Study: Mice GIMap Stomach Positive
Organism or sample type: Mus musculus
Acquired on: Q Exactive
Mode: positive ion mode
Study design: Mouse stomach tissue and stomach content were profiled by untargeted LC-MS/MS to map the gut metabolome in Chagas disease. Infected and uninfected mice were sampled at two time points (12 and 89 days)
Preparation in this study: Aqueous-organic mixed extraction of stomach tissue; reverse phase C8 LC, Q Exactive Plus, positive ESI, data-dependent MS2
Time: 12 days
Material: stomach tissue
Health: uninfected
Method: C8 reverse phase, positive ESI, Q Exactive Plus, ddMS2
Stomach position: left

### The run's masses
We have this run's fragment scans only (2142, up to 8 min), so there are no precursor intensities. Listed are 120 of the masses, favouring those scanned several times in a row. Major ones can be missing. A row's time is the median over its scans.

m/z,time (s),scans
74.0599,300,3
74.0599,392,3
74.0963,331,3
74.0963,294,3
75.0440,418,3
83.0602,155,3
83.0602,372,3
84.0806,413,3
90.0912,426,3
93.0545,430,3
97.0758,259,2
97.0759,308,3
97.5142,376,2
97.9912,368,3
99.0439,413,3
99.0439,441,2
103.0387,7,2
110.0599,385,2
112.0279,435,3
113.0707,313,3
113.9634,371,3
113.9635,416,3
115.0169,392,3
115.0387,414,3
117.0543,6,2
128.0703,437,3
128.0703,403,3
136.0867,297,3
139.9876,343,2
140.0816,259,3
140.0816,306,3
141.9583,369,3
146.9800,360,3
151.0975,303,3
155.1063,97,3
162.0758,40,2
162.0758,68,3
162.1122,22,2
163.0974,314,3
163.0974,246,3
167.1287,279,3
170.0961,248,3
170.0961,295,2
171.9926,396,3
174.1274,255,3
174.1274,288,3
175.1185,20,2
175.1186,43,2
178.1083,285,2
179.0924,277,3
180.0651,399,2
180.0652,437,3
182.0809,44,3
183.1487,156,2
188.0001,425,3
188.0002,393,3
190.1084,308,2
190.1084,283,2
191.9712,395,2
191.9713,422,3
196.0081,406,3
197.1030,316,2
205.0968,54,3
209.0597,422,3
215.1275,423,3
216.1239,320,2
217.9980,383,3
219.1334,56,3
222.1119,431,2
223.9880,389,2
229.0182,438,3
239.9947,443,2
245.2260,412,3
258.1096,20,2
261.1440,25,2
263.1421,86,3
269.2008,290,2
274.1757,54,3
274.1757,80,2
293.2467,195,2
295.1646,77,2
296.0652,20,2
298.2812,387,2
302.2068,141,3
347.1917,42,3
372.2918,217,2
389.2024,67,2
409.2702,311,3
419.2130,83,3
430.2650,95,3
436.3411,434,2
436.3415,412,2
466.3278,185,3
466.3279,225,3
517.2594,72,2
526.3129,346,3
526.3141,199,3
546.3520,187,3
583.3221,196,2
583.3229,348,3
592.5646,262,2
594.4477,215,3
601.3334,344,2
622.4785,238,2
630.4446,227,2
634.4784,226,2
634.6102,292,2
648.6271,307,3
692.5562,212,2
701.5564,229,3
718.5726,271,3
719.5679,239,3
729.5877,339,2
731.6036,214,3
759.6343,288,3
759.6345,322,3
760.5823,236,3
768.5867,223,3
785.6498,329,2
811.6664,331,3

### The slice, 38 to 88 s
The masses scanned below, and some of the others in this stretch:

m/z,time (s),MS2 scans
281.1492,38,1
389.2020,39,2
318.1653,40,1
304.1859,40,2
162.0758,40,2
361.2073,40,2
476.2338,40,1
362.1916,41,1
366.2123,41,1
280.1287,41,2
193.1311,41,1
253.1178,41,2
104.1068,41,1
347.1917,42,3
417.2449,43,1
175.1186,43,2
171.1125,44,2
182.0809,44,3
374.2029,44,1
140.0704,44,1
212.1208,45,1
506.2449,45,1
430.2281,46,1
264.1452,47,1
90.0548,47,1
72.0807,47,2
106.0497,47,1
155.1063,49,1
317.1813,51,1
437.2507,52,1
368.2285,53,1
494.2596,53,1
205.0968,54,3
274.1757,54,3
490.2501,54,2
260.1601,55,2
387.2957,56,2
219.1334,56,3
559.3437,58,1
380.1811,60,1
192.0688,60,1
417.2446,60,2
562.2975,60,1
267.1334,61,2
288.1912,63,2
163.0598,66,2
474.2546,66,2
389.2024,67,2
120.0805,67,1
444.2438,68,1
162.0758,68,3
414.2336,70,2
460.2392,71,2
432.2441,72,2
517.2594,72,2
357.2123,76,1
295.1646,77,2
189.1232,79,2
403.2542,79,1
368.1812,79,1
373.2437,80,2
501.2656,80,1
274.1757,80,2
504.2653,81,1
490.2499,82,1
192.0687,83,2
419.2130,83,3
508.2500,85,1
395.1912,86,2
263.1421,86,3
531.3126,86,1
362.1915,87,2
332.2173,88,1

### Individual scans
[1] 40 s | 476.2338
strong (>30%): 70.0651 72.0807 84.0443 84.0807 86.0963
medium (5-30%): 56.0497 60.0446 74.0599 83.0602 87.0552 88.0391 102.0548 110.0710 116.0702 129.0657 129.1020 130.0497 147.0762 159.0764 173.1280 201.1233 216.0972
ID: Ion C19H34N5O9+, likely [M+H]+ of C19H33N5O9; structure open.
Peaks:
  216.0972 C8H14N3O4+
  201.1233 C9H17N2O3+
  173.1280 C8H17N2O2+
  159.0764 C6H11N2O3+
  147.0762 C5H11N2O3+
  130.0497 C5H8NO3+
  129.1020 C6H13N2O+
  129.0657 C5H9N2O2+
  116.0702 C5H10NO2+
  110.0710 C5H8N3+
  102.0548 C4H8NO2+
  88.0391 C3H6NO2+
  87.0552 C3H7N2O+
  86.0963 C5H12N+
  84.0807 C5H10N+
  84.0443 C4H6NO+
  83.0602 C4H7N2+
  74.0599 C3H8NO+
  72.0807 C4H10N+
  70.0651 C4H8N+
  60.0446 C2H6NO+
  56.0497 C3H6N+

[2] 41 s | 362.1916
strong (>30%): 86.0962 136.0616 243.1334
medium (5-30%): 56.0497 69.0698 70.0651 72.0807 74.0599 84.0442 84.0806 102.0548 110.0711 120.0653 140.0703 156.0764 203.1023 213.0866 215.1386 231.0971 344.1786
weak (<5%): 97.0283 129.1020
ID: [M+H]+ of C15H27N3O7; a weak lead is Ile-Glu-Thr, CCC(C)C(N)C(=O)NC(CCC(=O)O)C(=O)NC(C(=O)O)C(C)O or something close to it. Class: Polypeptides.
Peaks:
  243.1334 C11H19N2O4+
  231.0971 C9H15N2O5+
  215.1386 C10H19N2O3+
  213.0866 C9H13N2O4+
  203.1023 C8H15N2O4+
  156.0764 C6H10N3O2+
  140.0703 C7H10NO2+
  129.1020 C6H13N2O+
  120.0653 C4H10NO3+
  110.0711 C5H8N3+
  102.0548 C4H8NO2+
  97.0283 C5H5O2+
  86.0962 C5H12N+
  84.0806 C5H10N+
  84.0442 C4H6NO+
  74.0599 C3H8NO+
  72.0807 C4H10N+
  70.0651 C4H8N+
  69.0698 C5H9+
  56.0497 C3H6N+
Possible structures for C15H27N3O7 [M+H]+ (probability):
  0.42 Ile-Glu-Thr, CCC(C)C(N)C(=O)NC(CCC(=O)O)C(=O)NC(C(=O)O)C(C)O
  0.07 Leu-Glu-Thr, CC(C)CC(N)C(=O)NC(CCC(=O)O)C(=O)NC(C(=O)O)C(C)O
  0.51 something else

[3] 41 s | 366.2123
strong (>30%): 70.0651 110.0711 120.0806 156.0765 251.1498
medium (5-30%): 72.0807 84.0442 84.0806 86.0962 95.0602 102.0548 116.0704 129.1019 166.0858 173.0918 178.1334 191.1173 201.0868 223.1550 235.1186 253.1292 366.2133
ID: Ion C17H28N5O4+, likely [M+H]+ of C17H27N5O4; structure open.
Peaks:
  366.2133 precursor
  253.1292 C11H17N4O3+
  251.1498 C12H19N4O2+
  235.1186 C11H15N4O2+
  223.1550 C11H19N4O+
  201.0868 C8H13N2O4+
  191.1173 C11H15N2O+
  178.1334 C10H16N3+
  173.0918 C7H13N2O3+
  166.0858 C9H12NO2+
  156.0765 C6H10N3O2+
  129.1019 C6H13N2O+
  120.0806 C8H10N+
  116.0704 C5H10NO2+
  110.0711 C5H8N3+
  102.0548 C4H8NO2+
  95.0602 C5H7N2+
  86.0962 C5H12N+
  84.0806 C5H10N+
  84.0442 C4H6NO+
  72.0807 C4H10N+
  70.0651 C4H8N+
Possible structures for C17H27N5O4 [M+H]+ (probability):
  0.08 CC(C)CC(N)C(=O)NC(Cc1cnc[nH]1)C(=O)N1CCCC1C(=O)O
  0.06 CCC(C)C(N)C(=O)NC(Cc1cnc[nH]1)C(=O)N1CCCC1C(=O)O
  0.86 something else

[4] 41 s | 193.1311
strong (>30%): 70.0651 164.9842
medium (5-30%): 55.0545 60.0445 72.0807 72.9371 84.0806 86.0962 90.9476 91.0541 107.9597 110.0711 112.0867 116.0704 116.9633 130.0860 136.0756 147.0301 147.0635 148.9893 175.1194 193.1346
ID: Ion C9H18N2NaO+, likely [M+Na]+ of C9H18N2O; structure open. This ion alone may not settle the call.
Peaks:
  175.1194 C9H16N2Na+
  91.0541 C7H7+
  86.0962 C5H12N+
  84.0806 C5H10N+
  72.0807 C4H10N+
  70.0651 C4H8N+
  60.0445 C2H6NO+
  55.0545 C4H7+

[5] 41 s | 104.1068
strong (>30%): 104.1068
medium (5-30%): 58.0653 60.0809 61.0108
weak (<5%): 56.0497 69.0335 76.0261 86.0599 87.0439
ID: Tentatively Choline, C[N+](C)(C)CCO (C5H14NO, [M]+). Class: Organonitrogen compounds.
Peaks:
  104.1068 precursor
  60.0809 C3H10N+
  58.0653 C3H8N+
  56.0497 C3H6N+
Possible structures for C5H14NO [M]+ (probability):
  0.69 Choline, C[N+](C)(C)CCO
  0.31 something else

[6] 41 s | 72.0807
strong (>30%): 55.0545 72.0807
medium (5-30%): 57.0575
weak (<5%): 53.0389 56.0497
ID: The ion is C4H10N+.
Peaks:
  72.0807 precursor
  56.0497 C3H6N+
  55.0545 C4H7+

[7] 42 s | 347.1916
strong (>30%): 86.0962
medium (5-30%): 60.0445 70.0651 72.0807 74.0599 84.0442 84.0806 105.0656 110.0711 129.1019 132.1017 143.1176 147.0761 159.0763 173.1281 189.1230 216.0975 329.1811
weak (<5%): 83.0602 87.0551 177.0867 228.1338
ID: [M+H]+ of C14H26N4O6; a weak lead is Ser-Gln-Ile, CCC(C)C(NC(=O)C(CCC(N)=O)NC(=O)C(N)CO)C(=O)O or something close to it. Class: Carboxylic acids and derivatives.
Peaks:
  329.1811 C14H25N4O5+
  228.1338 C10H18N3O3+
  216.0975 C8H14N3O4+
  189.1230 C8H17N2O3+
  177.0867 C6H13N2O4+
  173.1281 C8H17N2O2+
  159.0763 C6H11N2O3+
  147.0761 C5H11N2O3+
  143.1176 C7H15N2O+
  132.1017 C6H14NO2+
  129.1019 C6H13N2O+
  110.0711 C5H8N3+
  105.0656 C3H9N2O2+
  87.0551 C3H7N2O+
  86.0962 C5H12N+
  84.0806 C5H10N+
  84.0442 C4H6NO+
  83.0602 C4H7N2+
  74.0599 C3H8NO+
  72.0807 C4H10N+
  70.0651 C4H8N+
  60.0445 C2H6NO+
Possible structures for C14H26N4O6 [M+H]+ (probability):
  0.13 Ser-Gln-Ile, CCC(C)C(NC(=O)C(CCC(N)=O)NC(=O)C(N)CO)C(=O)O
  0.10 Ser-Gln-Leu, CC(C)CC(NC(=O)C(CCC(N)=O)NC(=O)C(N)CO)C(=O)O
  0.77 something else

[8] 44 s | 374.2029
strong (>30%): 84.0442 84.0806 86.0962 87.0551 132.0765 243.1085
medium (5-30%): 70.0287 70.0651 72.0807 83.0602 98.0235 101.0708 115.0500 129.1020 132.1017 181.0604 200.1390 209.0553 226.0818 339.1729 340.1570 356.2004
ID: [M+H]+ of C15H27N5O6; a weak lead is Asn-Gln-Ile, CCC(C)C(NC(=O)C(CCC(N)=O)NC(=O)C(N)CC(N)=O)C(=O)O or something close to it. Class: Polypeptides.
Peaks:
  243.1085 C9H15N4O4+
  226.0818 C9H12N3O4+
  200.1390 C9H18N3O2+
  181.0604 C8H9N2O3+
  132.1017 C6H14NO2+
  132.0765 C4H10N3O2+
  129.1020 C6H13N2O+
  115.0500 C4H7N2O2+
  101.0708 C4H9N2O+
  98.0235 C4H4NO2+
  87.0551 C3H7N2O+
  86.0962 C5H12N+
  84.0806 C5H10N+
  84.0442 C4H6NO+
  83.0602 C4H7N2+
  72.0807 C4H10N+
  70.0651 C4H8N+
  70.0287 C3H4NO+
Possible structures for C15H27N5O6 [M+H]+ (probability):
  0.35 Asn-Gln-Ile, CCC(C)C(NC(=O)C(CCC(N)=O)NC(=O)C(N)CC(N)=O)C(=O)O
  0.06 Asn-Gln-Leu, CC(C)CC(NC(=O)C(CCC(N)=O)NC(=O)C(N)CC(N)=O)C(=O)O
  0.59 something else

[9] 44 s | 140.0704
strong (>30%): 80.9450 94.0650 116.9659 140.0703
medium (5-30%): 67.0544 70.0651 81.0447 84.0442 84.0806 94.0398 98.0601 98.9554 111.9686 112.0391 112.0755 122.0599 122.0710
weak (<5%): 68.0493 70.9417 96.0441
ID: The ion is C7H10NO2+.
Peaks:
  140.0703 precursor
  122.0599 C7H8NO+
  112.0755 C6H10NO+
  112.0391 C5H6NO2+
  98.0601 C5H8NO+
  96.0441 C5H6NO+
  94.0650 C6H8N+
  84.0806 C5H10N+
  84.0442 C4H6NO+
  70.0651 C4H8N+
  68.0493 C4H6N+
  67.0544 C5H7+

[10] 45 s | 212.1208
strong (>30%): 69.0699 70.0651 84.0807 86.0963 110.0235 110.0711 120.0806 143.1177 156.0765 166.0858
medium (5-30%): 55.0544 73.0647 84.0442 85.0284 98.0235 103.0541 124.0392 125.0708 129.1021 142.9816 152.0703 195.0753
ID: Fragments with one fitting formula: 120.0806 C8H10N+, 110.0711 C5H8N3+, 86.0963 C5H12N+, 84.0807 C5H10N+, 70.0651 C4H8N+, 69.0699 C5H9+, 55.0544 C4H7+. Commonly read as 120.0806 (phenylalanine immonium), 110.0711 (histidine immonium), 86.0963 (leucine or isoleucine immonium), though other structures fit. No confident formula. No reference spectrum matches.

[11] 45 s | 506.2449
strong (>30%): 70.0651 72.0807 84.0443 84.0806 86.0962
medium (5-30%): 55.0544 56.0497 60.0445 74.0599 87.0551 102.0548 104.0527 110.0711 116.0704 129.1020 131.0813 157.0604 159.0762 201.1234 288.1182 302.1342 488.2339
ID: Tentative composition C20H36N5O10+.
Peaks:
  488.2339 C20H34N5O9+
  302.1342 C12H20N3O6+
  288.1182 C11H18N3O6+
  201.1234 C9H17N2O3+
  159.0762 C6H11N2O3+
  157.0604 C6H9N2O3+
  131.0813 C5H11N2O2+
  129.1020 C6H13N2O+
  116.0704 C5H10NO2+
  110.0711 C5H8N3+
  102.0548 C4H8NO2+
  87.0551 C3H7N2O+
  86.0962 C5H12N+
  84.0806 C5H10N+
  84.0443 C4H6NO+
  74.0599 C3H8NO+
  72.0807 C4H10N+
  70.0651 C4H8N+
  60.0445 C2H6NO+
  56.0497 C3H6N+
  55.0544 C4H7+

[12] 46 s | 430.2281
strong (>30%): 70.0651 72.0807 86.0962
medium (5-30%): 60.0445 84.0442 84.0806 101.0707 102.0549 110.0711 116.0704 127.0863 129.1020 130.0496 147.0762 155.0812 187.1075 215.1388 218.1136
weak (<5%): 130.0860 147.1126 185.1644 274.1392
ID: Tentative composition C18H32N5O7+.
Peaks:
  274.1392 C11H20N3O5+
  218.1136 C8H16N3O4+
  215.1388 C10H19N2O3+
  187.1075 C8H15N2O3+
  185.1644 C10H21N2O+
  155.0812 C7H11N2O2+
  147.1126 C6H15N2O2+
  147.0762 C5H11N2O3+
  130.0860 C6H12NO2+
  130.0496 C5H8NO3+
  129.1020 C6H13N2O+
  127.0863 C6H11N2O+
  116.0704 C5H10NO2+
  110.0711 C5H8N3+
  102.0549 C4H8NO2+
  101.0707 C4H9N2O+
  86.0962 C5H12N+
  84.0806 C5H10N+
  84.0442 C4H6NO+
  72.0807 C4H10N+
  70.0651 C4H8N+
  60.0445 C2H6NO+

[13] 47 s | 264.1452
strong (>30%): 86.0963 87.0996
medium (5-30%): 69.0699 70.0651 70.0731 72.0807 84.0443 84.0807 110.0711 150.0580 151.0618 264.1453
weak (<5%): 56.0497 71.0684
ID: Tentative composition C11H23N2O3S+. What was isolated is the M+1 isotope of that ion.

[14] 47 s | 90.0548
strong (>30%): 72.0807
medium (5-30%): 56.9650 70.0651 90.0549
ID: The ion is C3H8NO2+. Much of the strong signal is not assigned to this ion.

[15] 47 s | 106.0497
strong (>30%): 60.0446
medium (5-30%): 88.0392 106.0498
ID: Likely SERINE, NC(CO)C(=O)O (C3H7NO3, [M+H]+). Class: Carboxylic acids and derivatives.
Peaks:
  106.0498 precursor
  88.0392 C3H6NO2+
  60.0446 C2H6NO+
Possible structures for C3H7NO3 [M+H]+ (probability):
  0.82 SERINE, NC(CO)C(=O)O
  0.18 something else

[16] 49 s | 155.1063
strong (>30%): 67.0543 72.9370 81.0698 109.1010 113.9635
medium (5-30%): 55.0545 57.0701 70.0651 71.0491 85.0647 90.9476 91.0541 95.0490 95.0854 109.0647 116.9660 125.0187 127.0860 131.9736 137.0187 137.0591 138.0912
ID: Mass differences fit CH2O2 to 109.1010, C2H6O to 109.0647, C2H4O2 to 95.0854. Fragments with one fitting formula: 127.0860 C6H11N2O+, 109.1010 C8H13+, 109.0647 C7H9O+, 95.0854 C7H11+, 95.0490 C6H7O+, 85.0647 C5H9O+, 81.0698 C6H9+, 71.0491 C4H7O+, 67.0543 C5H7+, 57.0701 C4H9+, 55.0545 C4H7+. No confident formula. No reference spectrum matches.

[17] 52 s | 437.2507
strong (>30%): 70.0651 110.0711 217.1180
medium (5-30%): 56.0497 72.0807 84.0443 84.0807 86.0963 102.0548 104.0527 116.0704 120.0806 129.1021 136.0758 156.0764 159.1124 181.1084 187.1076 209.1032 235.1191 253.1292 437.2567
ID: Ion C20H33N6O5+, likely [M+H]+ of C20H32N6O5; structure open. This scan alone may not settle the call.
Peaks:
  253.1292 C11H17N4O3+
  235.1191 C11H15N4O2+
  217.1180 C9H17N2O4+
  209.1032 C9H13N4O2+
  187.1076 C8H15N2O3+
  181.1084 C8H13N4O+
  159.1124 C7H15N2O2+
  156.0764 C6H10N3O2+
  136.0758 C8H10NO+
  129.1021 C6H13N2O+
  120.0806 C8H10N+
  116.0704 C5H10NO2+
  110.0711 C5H8N3+
  102.0548 C4H8NO2+
  86.0963 C5H12N+
  84.0807 C5H10N+
  84.0443 C4H6NO+
  72.0807 C4H10N+
  70.0651 C4H8N+
  56.0497 C3H6N+
Possible structures for C20H32N6O5 [M+H]+ (probability):
  0.06 CCC(C)C(NC(=O)C(C)N)C(=O)N1CCCC1C(=O)NC(Cc1cnc[nH]1)C(=O)O (in silico)
  0.05 CC(C)CC(NC(=O)C(C)N)C(=O)N1CCCC1C(=O)NC(Cc1cnc[nH]1)C(=O)O (in silico)
  0.89 something else

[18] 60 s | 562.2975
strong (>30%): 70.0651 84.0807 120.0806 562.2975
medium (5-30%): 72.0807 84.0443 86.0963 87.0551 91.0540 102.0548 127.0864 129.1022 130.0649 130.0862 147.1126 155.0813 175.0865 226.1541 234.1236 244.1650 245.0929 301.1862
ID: Ion C26H40N7O7+, likely [M+H]+ of C26H39N7O7; structure open. Class: Polypeptides.
Peaks:
  562.2975 precursor
  301.1862 C13H25N4O4+
  244.1650 C11H22N3O3+
  234.1236 C12H16N3O2+
  226.1541 C11H20N3O2+
  175.0865 C10H11N2O+
  155.0813 C7H11N2O2+
  147.1126 C6H15N2O2+
  130.0862 C6H12NO2+
  130.0649 C9H8N+
  129.1022 C6H13N2O+
  127.0864 C6H11N2O+
  120.0806 C8H10N+
  102.0548 C4H8NO2+
  91.0540 C7H7+
  87.0551 C3H7N2O+
  86.0963 C5H12N+
  84.0807 C5H10N+
  84.0443 C4H6NO+
  72.0807 C4H10N+
  70.0651 C4H8N+
Possible structures for C26H39N7O7 [M+H]+ (probability):
  0.23 NCCCCC(NC(=O)C1CCCN1C(=O)CNC(=O)C(Cc1ccccc1)NC(=O)C(N)CC(N)=O)C(=O)O (in silico)
  0.77 something else

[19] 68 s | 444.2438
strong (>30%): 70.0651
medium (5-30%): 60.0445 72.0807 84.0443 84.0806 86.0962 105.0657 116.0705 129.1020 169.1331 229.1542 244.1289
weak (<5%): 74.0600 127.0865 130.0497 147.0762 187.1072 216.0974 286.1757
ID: Ion C19H34N5O7+, likely [M+H]+ of C19H33N5O7; structure open.
Peaks:
  286.1757 C13H24N3O4+
  244.1289 C10H18N3O4+
  229.1542 C11H21N2O3+
  216.0974 C8H14N3O4+
  187.1072 C8H15N2O3+
  169.1331 C9H17N2O+
  147.0762 C5H11N2O3+
  130.0497 C5H8NO3+
  129.1020 C6H13N2O+
  127.0865 C6H11N2O+
  116.0705 C5H10NO2+
  105.0657 C3H9N2O2+
  86.0962 C5H12N+
  84.0806 C5H10N+
  84.0443 C4H6NO+
  74.0600 C3H8NO+
  72.0807 C4H10N+
  70.0651 C4H8N+
  60.0445 C2H6NO+

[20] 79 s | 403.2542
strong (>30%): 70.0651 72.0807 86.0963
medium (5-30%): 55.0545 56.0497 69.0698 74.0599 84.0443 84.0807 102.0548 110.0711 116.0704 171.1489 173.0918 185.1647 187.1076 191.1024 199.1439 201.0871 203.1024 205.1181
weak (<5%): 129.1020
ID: Ion C18H35N4O6+, likely [M+H]+ of C18H34N4O6; structure open.
Peaks:
  205.1181 C8H17N2O4+
  203.1024 C8H15N2O4+
  201.0871 C8H13N2O4+
  199.1439 C10H19N2O2+
  191.1024 C7H15N2O4+
  187.1076 C8H15N2O3+
  185.1647 C10H21N2O+
  173.0918 C7H13N2O3+
  171.1489 C9H19N2O+
  129.1020 C6H13N2O+
  116.0704 C5H10NO2+
  110.0711 C5H8N3+
  102.0548 C4H8NO2+
  86.0963 C5H12N+
  84.0807 C5H10N+
  84.0443 C4H6NO+
  74.0599 C3H8NO+
  72.0807 C4H10N+
  70.0651 C4H8N+
  69.0698 C5H9+
  56.0497 C3H6N+
  55.0545 C4H7+

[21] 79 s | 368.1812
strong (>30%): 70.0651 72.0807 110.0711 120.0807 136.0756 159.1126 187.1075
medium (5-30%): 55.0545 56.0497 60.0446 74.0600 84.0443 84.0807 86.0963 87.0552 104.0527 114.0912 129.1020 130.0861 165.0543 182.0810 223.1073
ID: [M+H]+ of C17H25N3O6; a weak lead is Ser-Val-Tyr, CC(C)C(NC(=O)C(N)CO)C(=O)NC(Cc1ccc(O)cc1)C(=O)O or something close to it.
Peaks:
  223.1073 C11H15N2O3+
  187.1075 C8H15N2O3+
  182.0810 C9H12NO3+
  165.0543 C9H9O3+
  159.1126 C7H15N2O2+
  136.0756 C8H10NO+
  130.0861 C6H12NO2+
  129.1020 C6H13N2O+
  120.0807 C8H10N+
  114.0912 C6H12NO+
  110.0711 C5H8N3+
  87.0552 C3H7N2O+
  86.0963 C5H12N+
  84.0807 C5H10N+
  84.0443 C4H6NO+
  74.0600 C3H8NO+
  72.0807 C4H10N+
  70.0651 C4H8N+
  60.0446 C2H6NO+
  56.0497 C3H6N+
  55.0545 C4H7+
Possible structures for C17H25N3O6 [M+H]+ (probability):
  0.28 Ser-Val-Tyr, CC(C)C(NC(=O)C(N)CO)C(=O)NC(Cc1ccc(O)cc1)C(=O)O
  0.05 Val-Ser-Tyr, CC(C)C(N)C(=O)NC(CO)C(=O)NC(Cc1ccc(O)cc1)C(=O)O
  0.67 something else

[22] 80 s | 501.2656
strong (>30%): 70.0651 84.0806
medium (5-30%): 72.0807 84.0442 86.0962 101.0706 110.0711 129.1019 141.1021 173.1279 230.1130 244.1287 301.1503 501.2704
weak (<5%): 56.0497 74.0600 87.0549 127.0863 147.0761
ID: The ion is C21H37N6O8+. This ion alone may not settle the call.
Peaks:
  501.2704 precursor
  301.1503 C12H21N4O5+
  244.1287 C10H18N3O4+
  230.1130 C9H16N3O4+
  173.1279 C8H17N2O2+
  147.0761 C5H11N2O3+
  141.1021 C7H13N2O+
  129.1019 C6H13N2O+
  127.0863 C6H11N2O+
  110.0711 C5H8N3+
  101.0706 C4H9N2O+
  87.0549 C3H7N2O+
  86.0962 C5H12N+
  84.0806 C5H10N+
  84.0442 C4H6NO+
  74.0600 C3H8NO+
  72.0807 C4H10N+
  70.0651 C4H8N+
  56.0497 C3H6N+

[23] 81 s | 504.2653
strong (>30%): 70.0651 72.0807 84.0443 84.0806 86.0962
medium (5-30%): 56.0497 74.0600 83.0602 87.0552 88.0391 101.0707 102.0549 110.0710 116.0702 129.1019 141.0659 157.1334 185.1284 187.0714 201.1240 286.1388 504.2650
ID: Tentative composition C21H38N5O9+. The call may need more than this one scan.
Peaks:
  504.2650 precursor
  286.1388 C12H20N3O5+
  201.1240 C9H17N2O3+
  187.0714 C7H11N2O4+
  185.1284 C9H17N2O2+
  157.1334 C8H17N2O+
  141.0659 C6H9N2O2+
  129.1019 C6H13N2O+
  116.0702 C5H10NO2+
  110.0710 C5H8N3+
  102.0549 C4H8NO2+
  101.0707 C4H9N2O+
  88.0391 C3H6NO2+
  87.0552 C3H7N2O+
  86.0962 C5H12N+
  84.0806 C5H10N+
  84.0443 C4H6NO+
  83.0602 C4H7N2+
  74.0600 C3H8NO+
  72.0807 C4H10N+
  70.0651 C4H8N+
  56.0497 C3H6N+

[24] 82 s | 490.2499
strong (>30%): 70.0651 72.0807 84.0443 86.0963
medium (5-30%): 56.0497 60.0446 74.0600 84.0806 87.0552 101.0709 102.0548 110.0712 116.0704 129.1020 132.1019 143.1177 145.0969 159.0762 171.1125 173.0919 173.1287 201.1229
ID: Ion C20H36N5O9+, likely [M+H]+ of C20H35N5O9; structure open.
Peaks:
  201.1229 C9H17N2O3+
  173.1287 C8H17N2O2+
  173.0919 C7H13N2O3+
  171.1125 C8H15N2O2+
  159.0762 C6H11N2O3+
  145.0969 C6H13N2O2+
  143.1177 C7H15N2O+
  132.1019 C6H14NO2+
  129.1020 C6H13N2O+
  116.0704 C5H10NO2+
  110.0712 C5H8N3+
  102.0548 C4H8NO2+
  101.0709 C4H9N2O+
  87.0552 C3H7N2O+
  86.0963 C5H12N+
  84.0806 C5H10N+
  84.0443 C4H6NO+
  74.0600 C3H8NO+
  72.0807 C4H10N+
  70.0651 C4H8N+
  60.0446 C2H6NO+
  56.0497 C3H6N+

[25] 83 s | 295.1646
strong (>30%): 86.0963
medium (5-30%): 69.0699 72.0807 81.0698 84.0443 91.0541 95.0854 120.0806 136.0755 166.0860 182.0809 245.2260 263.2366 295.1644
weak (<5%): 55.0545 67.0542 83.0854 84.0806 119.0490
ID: [M+H]+ of C15H22N2O4: H-Leu-Tyr-OH, CC(C)CC(N)C(=O)NC(Cc1ccc(O)cc1)C(=O)O, or an isomer much like it. Class: Carboxylic acids and derivatives.
Peaks:
  295.1644 precursor
  182.0809 C9H12NO3+
  166.0860 C9H12NO2+
  136.0755 C8H10NO+
  120.0806 C8H10N+
  119.0490 C8H7O+
  95.0854 C7H11+
  91.0541 C7H7+
  86.0963 C5H12N+
  84.0806 C5H10N+
  84.0443 C4H6NO+
  83.0854 C6H11+
  81.0698 C6H9+
  72.0807 C4H10N+
  69.0699 C5H9+
  67.0542 C5H7+
  55.0545 C4H7+
Possible structures for C15H22N2O4 [M+H]+ (probability):
  0.44 H-Leu-Tyr-OH, CC(C)CC(N)C(=O)NC(Cc1ccc(O)cc1)C(=O)O
  0.07 Ile-Tyr, CCC(C)C(N)C(=O)NC(Cc1ccc(O)cc1)C(=O)O
  0.49 something else

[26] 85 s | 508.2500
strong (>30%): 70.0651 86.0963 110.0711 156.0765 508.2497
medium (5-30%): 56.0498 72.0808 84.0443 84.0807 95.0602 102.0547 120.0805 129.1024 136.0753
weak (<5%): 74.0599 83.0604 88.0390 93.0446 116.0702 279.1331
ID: Fragments with one fitting formula: 156.0765 C6H10N3O2+, 136.0753 C8H10NO+, 129.1024 C6H13N2O+, 120.0805 C8H10N+, 110.0711 C5H8N3+, 102.0547 C4H8NO2+, 95.0602 C5H7N2+, 86.0963 C5H12N+, 84.0807 C5H10N+, 84.0443 C4H6NO+, 72.0808 C4H10N+, 70.0651 C4H8N+, 56.0498 C3H6N+. Commonly read as 110.0711 (histidine immonium), 86.0963 (leucine or isoleucine immonium), 70.0651 (proline immonium), though other structures fit. Candidate ion formulas, none certain: C22H34N7O7+ 0.33. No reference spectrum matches.

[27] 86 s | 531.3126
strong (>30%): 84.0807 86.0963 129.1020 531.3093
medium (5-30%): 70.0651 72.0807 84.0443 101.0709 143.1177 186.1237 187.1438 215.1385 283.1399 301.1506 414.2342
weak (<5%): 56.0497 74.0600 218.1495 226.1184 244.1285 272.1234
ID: Ion C23H43N6O8+, likely [M+H]+ of C23H42N6O8; structure open.
Peaks:
  531.3093 precursor
  414.2342 C18H32N5O6+
  301.1506 C12H21N4O5+
  283.1399 C12H19N4O4+
  272.1234 C11H18N3O5+
  244.1285 C10H18N3O4+
  226.1184 C10H16N3O3+
  218.1495 C9H20N3O3+
  215.1385 C10H19N2O3+
  187.1438 C9H19N2O2+
  186.1237 C8H16N3O2+
  143.1177 C7H15N2O+
  129.1020 C6H13N2O+
  101.0709 C4H9N2O+
  86.0963 C5H12N+
  84.0807 C5H10N+
  84.0443 C4H6NO+
  74.0600 C3H8NO+
  72.0807 C4H10N+
  70.0651 C4H8N+
  56.0497 C3H6N+

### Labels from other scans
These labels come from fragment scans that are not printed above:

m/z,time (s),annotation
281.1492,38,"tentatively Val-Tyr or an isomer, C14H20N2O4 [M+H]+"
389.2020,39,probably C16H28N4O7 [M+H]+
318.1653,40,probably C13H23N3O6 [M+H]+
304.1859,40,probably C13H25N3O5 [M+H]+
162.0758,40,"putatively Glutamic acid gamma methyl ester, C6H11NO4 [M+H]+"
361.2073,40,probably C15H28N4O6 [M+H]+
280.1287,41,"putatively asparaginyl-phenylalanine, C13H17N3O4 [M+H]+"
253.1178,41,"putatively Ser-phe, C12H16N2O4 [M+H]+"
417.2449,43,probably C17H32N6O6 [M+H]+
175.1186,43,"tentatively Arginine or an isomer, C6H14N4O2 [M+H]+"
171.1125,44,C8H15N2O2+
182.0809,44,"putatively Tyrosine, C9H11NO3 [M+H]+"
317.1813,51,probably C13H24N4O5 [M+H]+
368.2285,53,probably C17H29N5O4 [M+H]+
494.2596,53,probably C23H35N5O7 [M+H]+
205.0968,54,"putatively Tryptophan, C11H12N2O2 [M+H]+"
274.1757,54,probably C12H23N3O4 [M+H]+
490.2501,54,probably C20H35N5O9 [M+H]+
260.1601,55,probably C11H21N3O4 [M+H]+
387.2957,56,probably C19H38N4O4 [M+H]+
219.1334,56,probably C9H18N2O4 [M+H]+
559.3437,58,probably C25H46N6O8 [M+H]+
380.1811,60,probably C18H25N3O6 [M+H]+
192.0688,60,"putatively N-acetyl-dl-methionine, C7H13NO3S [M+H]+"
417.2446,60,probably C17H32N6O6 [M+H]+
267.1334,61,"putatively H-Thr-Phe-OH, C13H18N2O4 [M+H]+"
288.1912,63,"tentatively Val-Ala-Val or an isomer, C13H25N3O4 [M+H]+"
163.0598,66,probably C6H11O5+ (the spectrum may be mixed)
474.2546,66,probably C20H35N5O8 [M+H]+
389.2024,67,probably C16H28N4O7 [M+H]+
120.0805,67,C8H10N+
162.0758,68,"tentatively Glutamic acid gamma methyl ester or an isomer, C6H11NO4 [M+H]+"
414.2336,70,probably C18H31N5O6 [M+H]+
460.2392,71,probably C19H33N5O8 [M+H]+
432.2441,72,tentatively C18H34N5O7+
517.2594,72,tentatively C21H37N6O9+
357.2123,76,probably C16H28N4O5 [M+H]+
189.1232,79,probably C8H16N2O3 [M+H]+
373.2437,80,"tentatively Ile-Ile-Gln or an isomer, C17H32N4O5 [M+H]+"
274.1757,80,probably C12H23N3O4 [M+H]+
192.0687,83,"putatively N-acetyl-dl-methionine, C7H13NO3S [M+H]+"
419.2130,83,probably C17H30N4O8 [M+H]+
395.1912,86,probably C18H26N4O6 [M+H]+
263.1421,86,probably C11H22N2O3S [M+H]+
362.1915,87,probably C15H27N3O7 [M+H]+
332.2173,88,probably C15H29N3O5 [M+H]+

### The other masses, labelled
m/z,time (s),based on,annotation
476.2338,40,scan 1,probably C19H33N5O9 [M+H]+
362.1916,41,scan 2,"tentatively Ile-Glu-Thr or an isomer, C15H27N3O7 [M+H]+"
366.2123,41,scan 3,probably C17H27N5O4 [M+H]+
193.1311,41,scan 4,probably C9H18N2O [M+Na]+
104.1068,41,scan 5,"tentatively Choline, C5H14NO [M]+"
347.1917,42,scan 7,"tentatively Ser-Gln-Ile or an isomer, C14H26N4O6 [M+H]+"
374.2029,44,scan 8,"tentatively Asn-Gln-Ile or an isomer, C15H27N5O6 [M+H]+"
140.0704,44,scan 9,C7H10NO2+
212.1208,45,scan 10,unassigned
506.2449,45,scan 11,tentatively C20H36N5O10+
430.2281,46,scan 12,tentatively C18H32N5O7+
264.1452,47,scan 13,perhaps an isotope peak of C11H23N2O3S+
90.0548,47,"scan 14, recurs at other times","probably C3H8NO2+ (the spectrum may be mixed) (perhaps background, or a peak's tail)"
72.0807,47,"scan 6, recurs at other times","C4H10N+ (perhaps background, or a peak's tail)"
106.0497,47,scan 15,"likely SERINE, C3H7NO3 [M+H]+"
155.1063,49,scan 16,unassigned
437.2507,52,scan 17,probably C20H32N6O5 [M+H]+
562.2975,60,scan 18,probably C26H39N7O7 [M+H]+
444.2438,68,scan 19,probably C19H33N5O7 [M+H]+
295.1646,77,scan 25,"H-Leu-Tyr-OH or an isomer, C15H22N2O4 [M+H]+"
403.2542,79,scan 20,probably C18H34N4O6 [M+H]+
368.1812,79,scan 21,"tentatively Ser-Val-Tyr or an isomer, C17H25N3O6 [M+H]+"
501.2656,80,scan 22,probably C21H37N6O8+
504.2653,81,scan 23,tentatively C21H38N5O9+
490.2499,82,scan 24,probably C20H35N5O9 [M+H]+
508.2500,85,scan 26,unassigned
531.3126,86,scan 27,probably C23H42N6O8 [M+H]+